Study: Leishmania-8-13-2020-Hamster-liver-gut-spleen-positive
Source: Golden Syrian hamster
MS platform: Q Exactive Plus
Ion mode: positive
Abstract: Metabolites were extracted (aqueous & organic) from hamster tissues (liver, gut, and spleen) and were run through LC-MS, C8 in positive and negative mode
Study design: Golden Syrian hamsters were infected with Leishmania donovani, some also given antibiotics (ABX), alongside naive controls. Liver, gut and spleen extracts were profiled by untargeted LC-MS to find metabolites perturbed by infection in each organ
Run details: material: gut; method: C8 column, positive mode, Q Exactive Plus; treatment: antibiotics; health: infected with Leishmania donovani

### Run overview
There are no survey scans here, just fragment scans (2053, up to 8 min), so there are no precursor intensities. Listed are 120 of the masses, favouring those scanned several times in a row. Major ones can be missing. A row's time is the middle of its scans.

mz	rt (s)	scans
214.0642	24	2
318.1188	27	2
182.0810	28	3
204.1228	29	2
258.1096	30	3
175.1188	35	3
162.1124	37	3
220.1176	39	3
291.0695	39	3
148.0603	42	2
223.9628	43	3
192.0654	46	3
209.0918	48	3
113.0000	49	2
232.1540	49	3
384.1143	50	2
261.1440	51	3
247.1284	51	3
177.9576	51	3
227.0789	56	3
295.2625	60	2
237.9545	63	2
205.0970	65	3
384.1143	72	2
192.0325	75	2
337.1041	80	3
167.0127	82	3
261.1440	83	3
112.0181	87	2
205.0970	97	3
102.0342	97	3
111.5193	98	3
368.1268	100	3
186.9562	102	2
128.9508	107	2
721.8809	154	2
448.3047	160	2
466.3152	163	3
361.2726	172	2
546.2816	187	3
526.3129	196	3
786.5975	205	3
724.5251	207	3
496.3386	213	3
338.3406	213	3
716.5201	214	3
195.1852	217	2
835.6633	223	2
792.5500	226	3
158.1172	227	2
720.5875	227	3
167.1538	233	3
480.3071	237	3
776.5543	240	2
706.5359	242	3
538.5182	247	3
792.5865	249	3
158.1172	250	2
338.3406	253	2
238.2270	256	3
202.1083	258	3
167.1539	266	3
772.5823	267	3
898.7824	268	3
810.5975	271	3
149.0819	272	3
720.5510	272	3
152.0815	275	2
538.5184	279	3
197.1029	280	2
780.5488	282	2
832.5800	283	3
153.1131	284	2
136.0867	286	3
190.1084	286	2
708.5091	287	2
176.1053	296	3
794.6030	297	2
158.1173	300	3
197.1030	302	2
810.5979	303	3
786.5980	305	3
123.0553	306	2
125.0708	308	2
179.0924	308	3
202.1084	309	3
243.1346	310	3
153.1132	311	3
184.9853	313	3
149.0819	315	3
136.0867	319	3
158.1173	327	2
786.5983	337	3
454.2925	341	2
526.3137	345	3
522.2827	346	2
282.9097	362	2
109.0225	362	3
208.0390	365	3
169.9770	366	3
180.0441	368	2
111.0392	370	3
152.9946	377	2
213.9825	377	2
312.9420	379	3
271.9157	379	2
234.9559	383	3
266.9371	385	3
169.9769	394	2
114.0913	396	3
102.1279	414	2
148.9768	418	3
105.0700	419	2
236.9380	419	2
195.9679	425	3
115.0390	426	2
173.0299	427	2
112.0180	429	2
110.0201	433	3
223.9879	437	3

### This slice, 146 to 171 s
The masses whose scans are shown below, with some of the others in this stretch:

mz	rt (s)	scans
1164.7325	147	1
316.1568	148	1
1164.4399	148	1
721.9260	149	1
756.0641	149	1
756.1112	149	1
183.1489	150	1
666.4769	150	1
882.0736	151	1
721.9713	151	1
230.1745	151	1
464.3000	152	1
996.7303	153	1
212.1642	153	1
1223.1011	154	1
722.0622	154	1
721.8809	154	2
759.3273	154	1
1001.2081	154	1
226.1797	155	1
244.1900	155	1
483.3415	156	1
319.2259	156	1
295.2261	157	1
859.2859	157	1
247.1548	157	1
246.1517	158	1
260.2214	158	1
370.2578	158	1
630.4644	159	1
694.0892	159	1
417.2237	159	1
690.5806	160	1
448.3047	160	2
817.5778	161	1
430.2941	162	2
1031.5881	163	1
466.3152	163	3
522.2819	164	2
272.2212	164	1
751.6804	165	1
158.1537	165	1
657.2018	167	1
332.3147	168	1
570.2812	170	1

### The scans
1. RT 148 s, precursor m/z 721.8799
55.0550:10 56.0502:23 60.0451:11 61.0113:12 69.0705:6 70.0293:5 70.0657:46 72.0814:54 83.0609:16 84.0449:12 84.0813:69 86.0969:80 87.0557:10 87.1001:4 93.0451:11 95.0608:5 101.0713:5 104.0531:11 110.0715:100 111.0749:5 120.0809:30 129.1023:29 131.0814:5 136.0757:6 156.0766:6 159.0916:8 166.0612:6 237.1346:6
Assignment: By mass alone: 159.0916 C10H11N2+, 156.0766 C6H10N3O2+, 131.0814 C5H11N2O2+, 120.0809 C8H10N+, 110.0715 C5H8N3+, 95.0608 C5H7N2+, 93.0451 C5H5N2+, 87.0557 C3H7N2O+, 86.0969 C5H12N+, 84.0813 C5H10N+, 84.0449 C4H6NO+, 83.0609 C4H7N2+, 72.0814 C4H10N+, 70.0657 C4H8N+, 69.0705 C5H9+, 60.0451 C2H6NO+, 56.0502 C3H6N+, 55.0550 C4H7+. Possible markers: 120.0809 (phenylalanine immonium), 110.0715 (histidine immonium), 86.0969 (leucine or isoleucine immonium). No formula scored well. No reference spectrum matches.

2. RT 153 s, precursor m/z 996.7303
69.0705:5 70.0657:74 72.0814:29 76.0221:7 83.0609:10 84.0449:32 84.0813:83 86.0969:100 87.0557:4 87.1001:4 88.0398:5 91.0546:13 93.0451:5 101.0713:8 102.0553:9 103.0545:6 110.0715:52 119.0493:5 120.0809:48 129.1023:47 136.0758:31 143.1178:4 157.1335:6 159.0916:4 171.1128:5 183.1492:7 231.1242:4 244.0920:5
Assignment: By mass alone: 120.0809 C8H10N+, 110.0715 C5H8N3+, 103.0545 C8H7+, 102.0553 C4H8NO2+, 101.0713 C4H9N2O+, 93.0451 C5H5N2+, 91.0546 C7H7+, 88.0398 C3H6NO2+, 86.0969 C5H12N+, 84.0813 C5H10N+, 84.0449 C4H6NO+, 83.0609 C4H7N2+, 72.0814 C4H10N+, 70.0657 C4H8N+. Possible markers: 120.0809 (phenylalanine immonium), 110.0715 (histidine immonium), 86.0969 (leucine or isoleucine immonium). No formula scored well. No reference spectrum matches.

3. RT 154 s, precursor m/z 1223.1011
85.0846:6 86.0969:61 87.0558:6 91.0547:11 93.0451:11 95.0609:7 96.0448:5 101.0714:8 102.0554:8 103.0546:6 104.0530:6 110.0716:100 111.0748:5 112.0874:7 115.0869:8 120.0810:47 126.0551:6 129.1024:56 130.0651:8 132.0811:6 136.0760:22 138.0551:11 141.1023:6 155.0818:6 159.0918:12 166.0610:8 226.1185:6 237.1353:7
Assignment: By mass alone: 159.0918 C10H11N2+, 132.0811 C9H10N+, 130.0651 C9H8N+, 120.0810 C8H10N+, 115.0869 C5H11N2O+, 103.0546 C8H7+, 102.0554 C4H8NO2+, 101.0714 C4H9N2O+, 95.0609 C5H7N2+, 93.0451 C5H5N2+, 91.0547 C7H7+, 87.0558 C3H7N2O+, 86.0969 C5H12N+. Possible markers: 120.0810 (phenylalanine immonium), 86.0969 (leucine or isoleucine immonium). No formula scored well. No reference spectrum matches.

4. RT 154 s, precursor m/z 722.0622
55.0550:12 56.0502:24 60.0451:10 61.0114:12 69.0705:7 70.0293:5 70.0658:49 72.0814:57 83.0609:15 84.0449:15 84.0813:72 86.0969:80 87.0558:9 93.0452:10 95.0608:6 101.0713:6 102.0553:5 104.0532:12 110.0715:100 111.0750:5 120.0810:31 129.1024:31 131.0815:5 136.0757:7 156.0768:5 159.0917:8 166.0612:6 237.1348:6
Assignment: By mass alone: 159.0917 C10H11N2+, 156.0768 C6H10N3O2+, 120.0810 C8H10N+, 101.0713 C4H9N2O+, 95.0608 C5H7N2+, 93.0452 C5H5N2+, 87.0558 C3H7N2O+, 86.0969 C5H12N+, 84.0813 C5H10N+, 84.0449 C4H6NO+, 83.0609 C4H7N2+, 72.0814 C4H10N+, 70.0658 C4H8N+, 69.0705 C5H9+, 60.0451 C2H6NO+, 56.0502 C3H6N+, 55.0550 C4H7+. Possible markers: 120.0810 (phenylalanine immonium), 86.0969 (leucine or isoleucine immonium), 84.0813 (lysine or pipecolate immonium). No formula scored well. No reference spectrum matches.

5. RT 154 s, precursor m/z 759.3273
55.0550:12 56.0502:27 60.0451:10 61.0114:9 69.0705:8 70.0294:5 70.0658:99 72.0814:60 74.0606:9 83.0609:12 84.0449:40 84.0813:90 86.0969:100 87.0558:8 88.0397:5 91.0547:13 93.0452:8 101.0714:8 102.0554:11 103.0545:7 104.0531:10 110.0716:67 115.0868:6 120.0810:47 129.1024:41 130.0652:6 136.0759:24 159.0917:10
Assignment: By mass alone: 159.0917 C10H11N2+, 130.0652 C9H8N+, 120.0810 C8H10N+, 115.0868 C5H11N2O+, 103.0545 C8H7+, 102.0554 C4H8NO2+, 101.0714 C4H9N2O+, 93.0452 C5H5N2+, 91.0547 C7H7+, 88.0397 C3H6NO2+, 87.0558 C3H7N2O+, 86.0969 C5H12N+, 84.0813 C5H10N+, 84.0449 C4H6NO+, 83.0609 C4H7N2+, 74.0606 C3H8NO+, 72.0814 C4H10N+, 70.0658 C4H8N+, 70.0294 C3H4NO+, 69.0705 C5H9+, 60.0451 C2H6NO+, 56.0502 C3H6N+, 55.0550 C4H7+. Possible markers: 120.0810 (phenylalanine immonium), 84.0813 (lysine or pipecolate immonium), 84.0449 (glutamate or glutamine fragment). No formula scored well. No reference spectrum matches.

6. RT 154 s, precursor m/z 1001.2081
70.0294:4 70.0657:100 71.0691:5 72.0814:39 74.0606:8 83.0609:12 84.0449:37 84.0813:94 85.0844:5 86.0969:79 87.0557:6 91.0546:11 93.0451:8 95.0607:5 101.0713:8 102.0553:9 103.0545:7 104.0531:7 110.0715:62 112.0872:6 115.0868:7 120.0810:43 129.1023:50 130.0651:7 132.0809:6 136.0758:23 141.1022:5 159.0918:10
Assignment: By mass alone: 159.0918 C10H11N2+, 132.0809 C9H10N+, 130.0651 C9H8N+, 120.0810 C8H10N+, 115.0868 C5H11N2O+, 112.0872 C5H10N3+, 103.0545 C8H7+, 102.0553 C4H8NO2+, 101.0713 C4H9N2O+, 93.0451 C5H5N2+, 91.0546 C7H7+, 87.0557 C3H7N2O+, 86.0969 C5H12N+, 84.0813 C5H10N+, 84.0449 C4H6NO+, 83.0609 C4H7N2+, 74.0606 C3H8NO+, 72.0814 C4H10N+, 70.0657 C4H8N+. Possible markers: 120.0810 (phenylalanine immonium), 86.0969 (leucine or isoleucine immonium), 84.0813 (lysine or pipecolate immonium). No formula scored well. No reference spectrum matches.

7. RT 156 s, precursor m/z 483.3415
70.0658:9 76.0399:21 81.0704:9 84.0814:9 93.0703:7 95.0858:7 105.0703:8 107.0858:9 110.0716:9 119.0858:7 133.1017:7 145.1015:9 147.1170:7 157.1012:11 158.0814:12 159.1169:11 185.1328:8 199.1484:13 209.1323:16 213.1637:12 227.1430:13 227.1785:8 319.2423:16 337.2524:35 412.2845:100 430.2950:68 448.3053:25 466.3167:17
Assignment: Tentatively glycocholic acid, CC(CCC(=O)NCC(=O)O)C1CCC2C3C(O)CC4CC(O)CCC4(C)C3CC(O)C12C (C26H43NO6, [M+NH4]+). Likely class: Steroids and steroid derivatives.
Annotated peaks:
70.0658 = C4H8N+
76.0399 = C2H6NO2+
81.0704 = C6H9+
84.0814 = C5H10N+
93.0703 = C7H9+
95.0858 = C7H11+
105.0703 = C8H9+
107.0858 = C8H11+
119.0858 = C9H11+
133.1017 = C10H13+
145.1015 = C11H13+
147.1170 = C11H15+
157.1012 = C12H13+
158.0814 = C7H12NO3+
159.1169 = C12H15+
185.1328 = C14H17+
199.1484 = C15H19+
209.1323 = C16H17+
213.1637 = C16H21+
227.1430 = C16H19O+
319.2423 = C24H31+
337.2524 = C24H33O+
412.2845 = C26H38NO3+
430.2950 = C26H40NO4+ (2 H2O + NH3 lost)
448.3053 = C26H42NO5+ (H2O + NH3 lost)
466.3167 = C26H44NO6+ (NH3 lost)
Candidates for C26H43NO6 [M+NH4]+, with the chance of each:
69% glycocholic acid, CC(CCC(=O)NCC(=O)O)C1CCC2C3C(O)CC4CC(O)CCC4(C)C3CC(O)C12C
6% glycohyocholic acid, CC(CCC(=O)NCC(=O)O)C1CCC2C3C(O)C(O)C4CC(O)CCC4(C)C3CCC12C
3% CC(CCC(=O)NCC(=O)O)C1CCC2C3(O)CCC4CC(O)CCC4(C)C3CC(O)C12C
22% something else

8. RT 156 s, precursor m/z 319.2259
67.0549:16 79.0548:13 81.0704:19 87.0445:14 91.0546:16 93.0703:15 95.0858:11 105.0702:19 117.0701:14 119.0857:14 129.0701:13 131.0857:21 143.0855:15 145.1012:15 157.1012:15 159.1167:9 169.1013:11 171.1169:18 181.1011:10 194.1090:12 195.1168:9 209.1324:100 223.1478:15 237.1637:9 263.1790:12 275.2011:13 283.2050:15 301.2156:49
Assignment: Composition C20H31O3+; not identified further.
Annotated peaks:
67.0549 = C5H7+
79.0548 = C6H7+
81.0704 = C6H9+
87.0445 = C4H7O2+
91.0546 = C7H7+
93.0703 = C7H9+
95.0858 = C7H11+
105.0702 = C8H9+
117.0701 = C9H9+
119.0857 = C9H11+
129.0701 = C10H9+
131.0857 = C10H11+
143.0855 = C11H11+
145.1012 = C11H13+
157.1012 = C12H13+
159.1167 = C12H15+
169.1013 = C13H13+
171.1169 = C13H15+
223.1478 = C17H19+
237.1637 = C18H21+
275.2011 = C18H27O2+ (C2H4O lost)
283.2050 = C20H27O+ (2 H2O lost)
301.2156 = C20H29O2+ (H2O lost)
Candidates for C20H32O4 [M+H-H2O]+, with the chance of each:
20% PGB1, CCCCCC(O)C=CC1=C(CCCCCCC(=O)O)C(=O)CC1
80% something else

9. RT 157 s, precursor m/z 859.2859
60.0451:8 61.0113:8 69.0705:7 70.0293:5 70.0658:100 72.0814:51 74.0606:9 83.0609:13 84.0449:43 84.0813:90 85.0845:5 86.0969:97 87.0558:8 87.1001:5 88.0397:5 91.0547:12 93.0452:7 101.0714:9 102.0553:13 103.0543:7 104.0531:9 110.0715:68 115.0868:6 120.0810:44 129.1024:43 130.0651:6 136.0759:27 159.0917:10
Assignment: By mass alone: 159.0917 C10H11N2+, 130.0651 C9H8N+, 120.0810 C8H10N+, 115.0868 C5H11N2O+, 103.0543 C8H7+, 102.0553 C4H8NO2+, 101.0714 C4H9N2O+, 93.0452 C5H5N2+, 91.0547 C7H7+, 88.0397 C3H6NO2+, 87.0558 C3H7N2O+, 86.0969 C5H12N+, 84.0813 C5H10N+, 84.0449 C4H6NO+, 83.0609 C4H7N2+, 74.0606 C3H8NO+, 72.0814 C4H10N+, 70.0658 C4H8N+, 69.0705 C5H9+, 60.0451 C2H6NO+. Possible markers: 120.0810 (phenylalanine immonium), 86.0969 (leucine or isoleucine immonium), 84.0813 (lysine or pipecolate immonium). No formula scored well. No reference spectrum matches.

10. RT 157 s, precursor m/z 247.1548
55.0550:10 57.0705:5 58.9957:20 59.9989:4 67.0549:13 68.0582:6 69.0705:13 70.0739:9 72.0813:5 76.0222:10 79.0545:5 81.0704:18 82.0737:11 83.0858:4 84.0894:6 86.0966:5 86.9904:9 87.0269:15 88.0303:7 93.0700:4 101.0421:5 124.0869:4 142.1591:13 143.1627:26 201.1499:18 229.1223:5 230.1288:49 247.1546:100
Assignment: Tentative composition C12H24NO2S+. Likely class: Carboxylic acids and derivatives. What was isolated is the M+1 isotope of that ion.

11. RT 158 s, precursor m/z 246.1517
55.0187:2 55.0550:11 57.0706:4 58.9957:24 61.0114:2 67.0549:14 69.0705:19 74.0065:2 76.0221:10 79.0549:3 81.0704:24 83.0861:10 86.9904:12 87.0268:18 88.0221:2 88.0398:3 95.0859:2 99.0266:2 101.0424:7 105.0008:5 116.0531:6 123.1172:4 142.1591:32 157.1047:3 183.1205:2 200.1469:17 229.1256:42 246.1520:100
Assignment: [M+H]+ of C12H23NO2S, probably 2-octyl-1,3-thiazolidine-4-carboxylic acid, CCCCCCCCC1NC(C(=O)O)CS1. Likely class: Carboxylic acids and derivatives.
Annotated peaks:
55.0187 = C3H3O+
55.0550 = C4H7+
57.0706 = C4H9+ from *CCCC
58.9957 = C2H3S+
61.0114 = C2H5S+
67.0549 = C5H7+
69.0705 = C5H9+
74.0065 = C2H4NS+
76.0221 = C2H6NS+
79.0549 = C6H7+
81.0704 = C6H9+
83.0861 = C6H11+
86.9904 = C3H3OS+
87.0268 = C4H7S+
88.0221 = C3H6NS+
88.0398 = C3H6NO2+
99.0266 = C5H7S+
101.0424 = C5H9S+
105.0008 = C3H5O2S+
116.0531 = C5H10NS+
123.1172 = C9H15+
142.1591 = C9H20N+
157.1047 = C9H17S+ (C3H7NO2 lost)
183.1205 = C11H19S+ (CH5NO2 lost)
200.1469 = C11H22NS+ (CH2O2 lost)
229.1256 = C12H21O2S+ (NH3 lost)
246.1520 = C12H24NO2S+ precursor
Candidates for C12H23NO2S [M+H]+, with the chance of each:
70% 2-octyl-1,3-thiazolidine-4-carboxylic acid, CCCCCCCCC1NC(C(=O)O)CS1
30% something else

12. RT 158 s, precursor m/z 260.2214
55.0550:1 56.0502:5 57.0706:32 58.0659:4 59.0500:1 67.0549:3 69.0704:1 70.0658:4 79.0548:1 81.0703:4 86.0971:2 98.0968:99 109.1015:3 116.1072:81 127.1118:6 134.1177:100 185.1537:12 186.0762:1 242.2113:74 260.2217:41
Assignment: Tentatively N,N-bis(2-hydroxypropyl)octanamide, CCCCCCCC(=O)N(CC(C)O)CC(C)O (C14H29NO3, [M+H]+). Likely class: Fatty Acyls.
Annotated peaks:
56.0502 = C3H6N+
57.0706 = C4H9+
70.0658 = C4H8N+
98.0968 = C6H12N+
116.1072 = C6H14NO+
127.1118 = C8H15O+
134.1177 = C6H16NO2+
185.1537 = C11H21O2+ (C3H9NO lost)
242.2113 = C14H28NO2+ (H2O lost)
260.2217 = C14H30NO3+ precursor
Candidates for C14H29NO3 [M+H]+, with the chance of each:
66% N,N-bis(2-hydroxypropyl)octanamide, CCCCCCCC(=O)N(CC(C)O)CC(C)O
34% something else

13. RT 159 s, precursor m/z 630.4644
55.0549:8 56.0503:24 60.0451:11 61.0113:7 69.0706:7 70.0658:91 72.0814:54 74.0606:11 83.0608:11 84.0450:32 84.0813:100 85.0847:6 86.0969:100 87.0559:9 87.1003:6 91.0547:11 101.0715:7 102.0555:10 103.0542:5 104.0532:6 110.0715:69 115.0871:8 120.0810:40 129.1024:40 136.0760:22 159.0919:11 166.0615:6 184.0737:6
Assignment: By mass alone: 159.0919 C10H11N2+, 120.0810 C8H10N+, 115.0871 C5H11N2O+, 103.0542 C8H7+, 102.0555 C4H8NO2+, 101.0715 C4H9N2O+, 91.0547 C7H7+, 87.0559 C3H7N2O+, 86.0969 C5H12N+, 84.0813 C5H10N+, 84.0450 C4H6NO+, 83.0608 C4H7N2+, 74.0606 C3H8NO+, 72.0814 C4H10N+, 70.0658 C4H8N+, 69.0706 C5H9+, 60.0451 C2H6NO+, 56.0503 C3H6N+, 55.0549 C4H7+. Possible markers: 120.0810 (phenylalanine immonium), 84.0813 (lysine or pipecolate immonium), 84.0450 (glutamate or glutamine fragment). No formula scored well. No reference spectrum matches.

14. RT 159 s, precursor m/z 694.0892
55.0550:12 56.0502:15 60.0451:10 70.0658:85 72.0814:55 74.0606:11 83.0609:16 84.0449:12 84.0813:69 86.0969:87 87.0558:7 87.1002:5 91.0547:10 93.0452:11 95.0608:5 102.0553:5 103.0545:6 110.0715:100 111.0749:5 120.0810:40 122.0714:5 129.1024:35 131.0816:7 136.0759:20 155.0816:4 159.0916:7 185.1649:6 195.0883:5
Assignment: By mass alone: 159.0916 C10H11N2+, 131.0816 C5H11N2O2+, 122.0714 C6H8N3+, 120.0810 C8H10N+, 103.0545 C8H7+, 93.0452 C5H5N2+, 91.0547 C7H7+, 87.0558 C3H7N2O+, 86.0969 C5H12N+, 84.0813 C5H10N+, 84.0449 C4H6NO+, 83.0609 C4H7N2+, 74.0606 C3H8NO+, 72.0814 C4H10N+, 70.0658 C4H8N+, 60.0451 C2H6NO+, 56.0502 C3H6N+, 55.0550 C4H7+. Possible markers: 120.0810 (phenylalanine immonium), 86.0969 (leucine or isoleucine immonium), 84.0813 (lysine or pipecolate immonium). No formula scored well. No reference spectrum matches.

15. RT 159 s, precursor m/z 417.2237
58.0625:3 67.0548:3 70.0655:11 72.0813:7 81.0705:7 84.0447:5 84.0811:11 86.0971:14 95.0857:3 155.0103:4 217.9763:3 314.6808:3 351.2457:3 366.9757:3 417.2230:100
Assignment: By mass alone: 95.0857 C7H11+, 86.0971 C5H12N+, 84.0811 C5H10N+, 84.0447 C4H6NO+, 81.0705 C6H9+, 72.0813 C4H10N+, 70.0655 C4H8N+, 67.0548 C5H7+. Possible markers: 86.0971 (leucine or isoleucine immonium), 84.0811 (lysine or pipecolate immonium), 84.0447 (glutamate or glutamine fragment). No formula scored well. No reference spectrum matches.

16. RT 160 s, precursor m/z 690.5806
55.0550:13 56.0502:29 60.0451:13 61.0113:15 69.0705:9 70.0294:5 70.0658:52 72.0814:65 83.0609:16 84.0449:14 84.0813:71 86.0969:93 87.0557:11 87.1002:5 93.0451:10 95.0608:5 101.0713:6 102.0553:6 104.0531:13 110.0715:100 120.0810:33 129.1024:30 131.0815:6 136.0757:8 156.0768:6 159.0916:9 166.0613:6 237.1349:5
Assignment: By mass alone: 159.0916 C10H11N2+, 156.0768 C6H10N3O2+, 131.0815 C5H11N2O2+, 120.0810 C8H10N+, 102.0553 C4H8NO2+, 101.0713 C4H9N2O+, 95.0608 C5H7N2+, 93.0451 C5H5N2+, 87.0557 C3H7N2O+, 86.0969 C5H12N+, 84.0813 C5H10N+, 84.0449 C4H6NO+, 83.0609 C4H7N2+, 72.0814 C4H10N+, 70.0658 C4H8N+, 70.0294 C3H4NO+, 69.0705 C5H9+, 60.0451 C2H6NO+, 56.0502 C3H6N+, 55.0550 C4H7+. Possible markers: 120.0810 (phenylalanine immonium), 86.0969 (leucine or isoleucine immonium), 84.0813 (lysine or pipecolate immonium). No formula scored well. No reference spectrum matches.

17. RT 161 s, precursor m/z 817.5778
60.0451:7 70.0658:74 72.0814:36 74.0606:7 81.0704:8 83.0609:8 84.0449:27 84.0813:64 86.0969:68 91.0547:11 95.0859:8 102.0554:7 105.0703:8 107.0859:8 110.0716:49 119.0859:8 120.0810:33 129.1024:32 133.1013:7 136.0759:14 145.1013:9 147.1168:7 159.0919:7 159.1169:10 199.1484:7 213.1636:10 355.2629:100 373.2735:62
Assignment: By mass alone: 159.1169 C12H15+, 159.0919 C10H11N2+, 147.1168 C11H15+, 145.1013 C11H13+, 133.1013 C10H13+, 120.0810 C8H10N+, 119.0859 C9H11+, 107.0859 C8H11+, 105.0703 C8H9+, 102.0554 C4H8NO2+, 95.0859 C7H11+, 91.0547 C7H7+, 86.0969 C5H12N+, 84.0813 C5H10N+, 84.0449 C4H6NO+, 83.0609 C4H7N2+, 81.0704 C6H9+, 74.0606 C3H8NO+, 72.0814 C4H10N+, 70.0658 C4H8N+, 60.0451 C2H6NO+. Possible markers: 120.0810 (phenylalanine immonium), 86.0969 (leucine or isoleucine immonium), 84.0813 (lysine or pipecolate immonium). No formula scored well. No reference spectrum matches.

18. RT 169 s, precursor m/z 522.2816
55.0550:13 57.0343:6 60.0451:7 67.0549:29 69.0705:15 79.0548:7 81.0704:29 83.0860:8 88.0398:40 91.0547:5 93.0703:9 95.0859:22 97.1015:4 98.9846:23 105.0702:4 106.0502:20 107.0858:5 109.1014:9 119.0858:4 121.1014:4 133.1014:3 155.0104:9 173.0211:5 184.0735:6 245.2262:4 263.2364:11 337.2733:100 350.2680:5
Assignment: Likely the lipid LPS 18:2 (C24H44NO9P, [M+H]+).
Annotated peaks:
55.0550 = C4H7+
57.0343 = C3H5O+
60.0451 = C2H6NO+
67.0549 = C5H7+
69.0705 = C5H9+
79.0548 = C6H7+
81.0704 = C6H9+
83.0860 = C6H11+
88.0398 = C3H6NO2+
91.0547 = C7H7+
93.0703 = C7H9+
95.0859 = C7H11+
97.1015 = C7H13+
98.9846 = H4O4P+
105.0702 = C8H9+
106.0502 = C3H8NO3+
107.0858 = C8H11+
109.1014 = C8H13+
121.1014 = C9H13+
155.0104 = C3H8O5P+
173.0211 = C3H10O6P+
184.0735 = C5H15NO4P+
263.2364 = C18H31O+
337.2733 = C21H37O3+

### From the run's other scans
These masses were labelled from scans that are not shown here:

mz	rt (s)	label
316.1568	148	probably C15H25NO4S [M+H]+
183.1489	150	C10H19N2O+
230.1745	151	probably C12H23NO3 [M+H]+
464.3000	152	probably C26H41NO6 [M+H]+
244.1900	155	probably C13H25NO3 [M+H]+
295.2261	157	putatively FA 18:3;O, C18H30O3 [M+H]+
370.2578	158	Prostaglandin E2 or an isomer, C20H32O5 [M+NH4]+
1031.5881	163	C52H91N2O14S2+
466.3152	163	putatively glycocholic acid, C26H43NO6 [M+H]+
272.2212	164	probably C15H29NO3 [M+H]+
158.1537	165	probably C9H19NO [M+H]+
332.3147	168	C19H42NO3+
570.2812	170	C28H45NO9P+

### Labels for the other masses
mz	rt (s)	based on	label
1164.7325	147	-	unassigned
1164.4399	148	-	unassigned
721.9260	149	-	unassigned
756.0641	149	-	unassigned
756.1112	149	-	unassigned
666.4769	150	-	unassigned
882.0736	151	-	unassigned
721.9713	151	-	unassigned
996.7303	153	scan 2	unassigned
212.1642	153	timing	probably [M+H-H2O]+ of the molecule that gives 230.1745 (C12H23NO3)
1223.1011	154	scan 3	unassigned
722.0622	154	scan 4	unassigned
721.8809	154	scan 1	unassigned
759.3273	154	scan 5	unassigned
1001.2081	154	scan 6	unassigned
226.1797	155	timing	probably [M+H-H2O]+ of the molecule that gives 244.1900 (C13H25NO3)
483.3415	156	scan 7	tentatively glycocholic acid, C26H43NO6 [M+NH4]+
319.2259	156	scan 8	C20H31O3+
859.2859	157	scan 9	unassigned
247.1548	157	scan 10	perhaps an isotope peak of C12H24NO2S+
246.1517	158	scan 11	likely 2-octyl-1,3-thiazolidine-4-carboxylic acid, C12H23NO2S [M+H]+
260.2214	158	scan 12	tentatively N,N-bis(2-hydroxypropyl)octanamide, C14H29NO3 [M+H]+, usually a lab contaminant
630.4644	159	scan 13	unassigned
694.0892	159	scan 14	unassigned
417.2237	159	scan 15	unassigned
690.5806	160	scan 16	unassigned
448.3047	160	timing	probably [M+H-H2O]+ of the molecule that gives 466.3152 (putatively glycocholic acid)
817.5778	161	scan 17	unassigned
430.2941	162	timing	probably [M+H-2H2O]+ of the molecule that gives 466.3152 (putatively glycocholic acid)
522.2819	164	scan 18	likely LPS 18:2, C24H44NO9P [M+H]+
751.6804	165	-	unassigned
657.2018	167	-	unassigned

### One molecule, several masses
- At 151 s, 2 masses probably come from one molecule, C12H23NO3: 230.1745 [M+H]+ and 212.1642 [M+H-H2O]+.
- At 155 s, 2 masses probably come from one molecule, C13H25NO3: 244.1900 [M+H]+ and 226.1797 [M+H-H2O]+.
- At 163 s, 3 masses probably come from one molecule, putatively glycocholic acid (C26H43NO6): 466.3152 [M+H]+, 448.3047 [M+H-H2O]+ and 430.2941 [M+H-2H2O]+.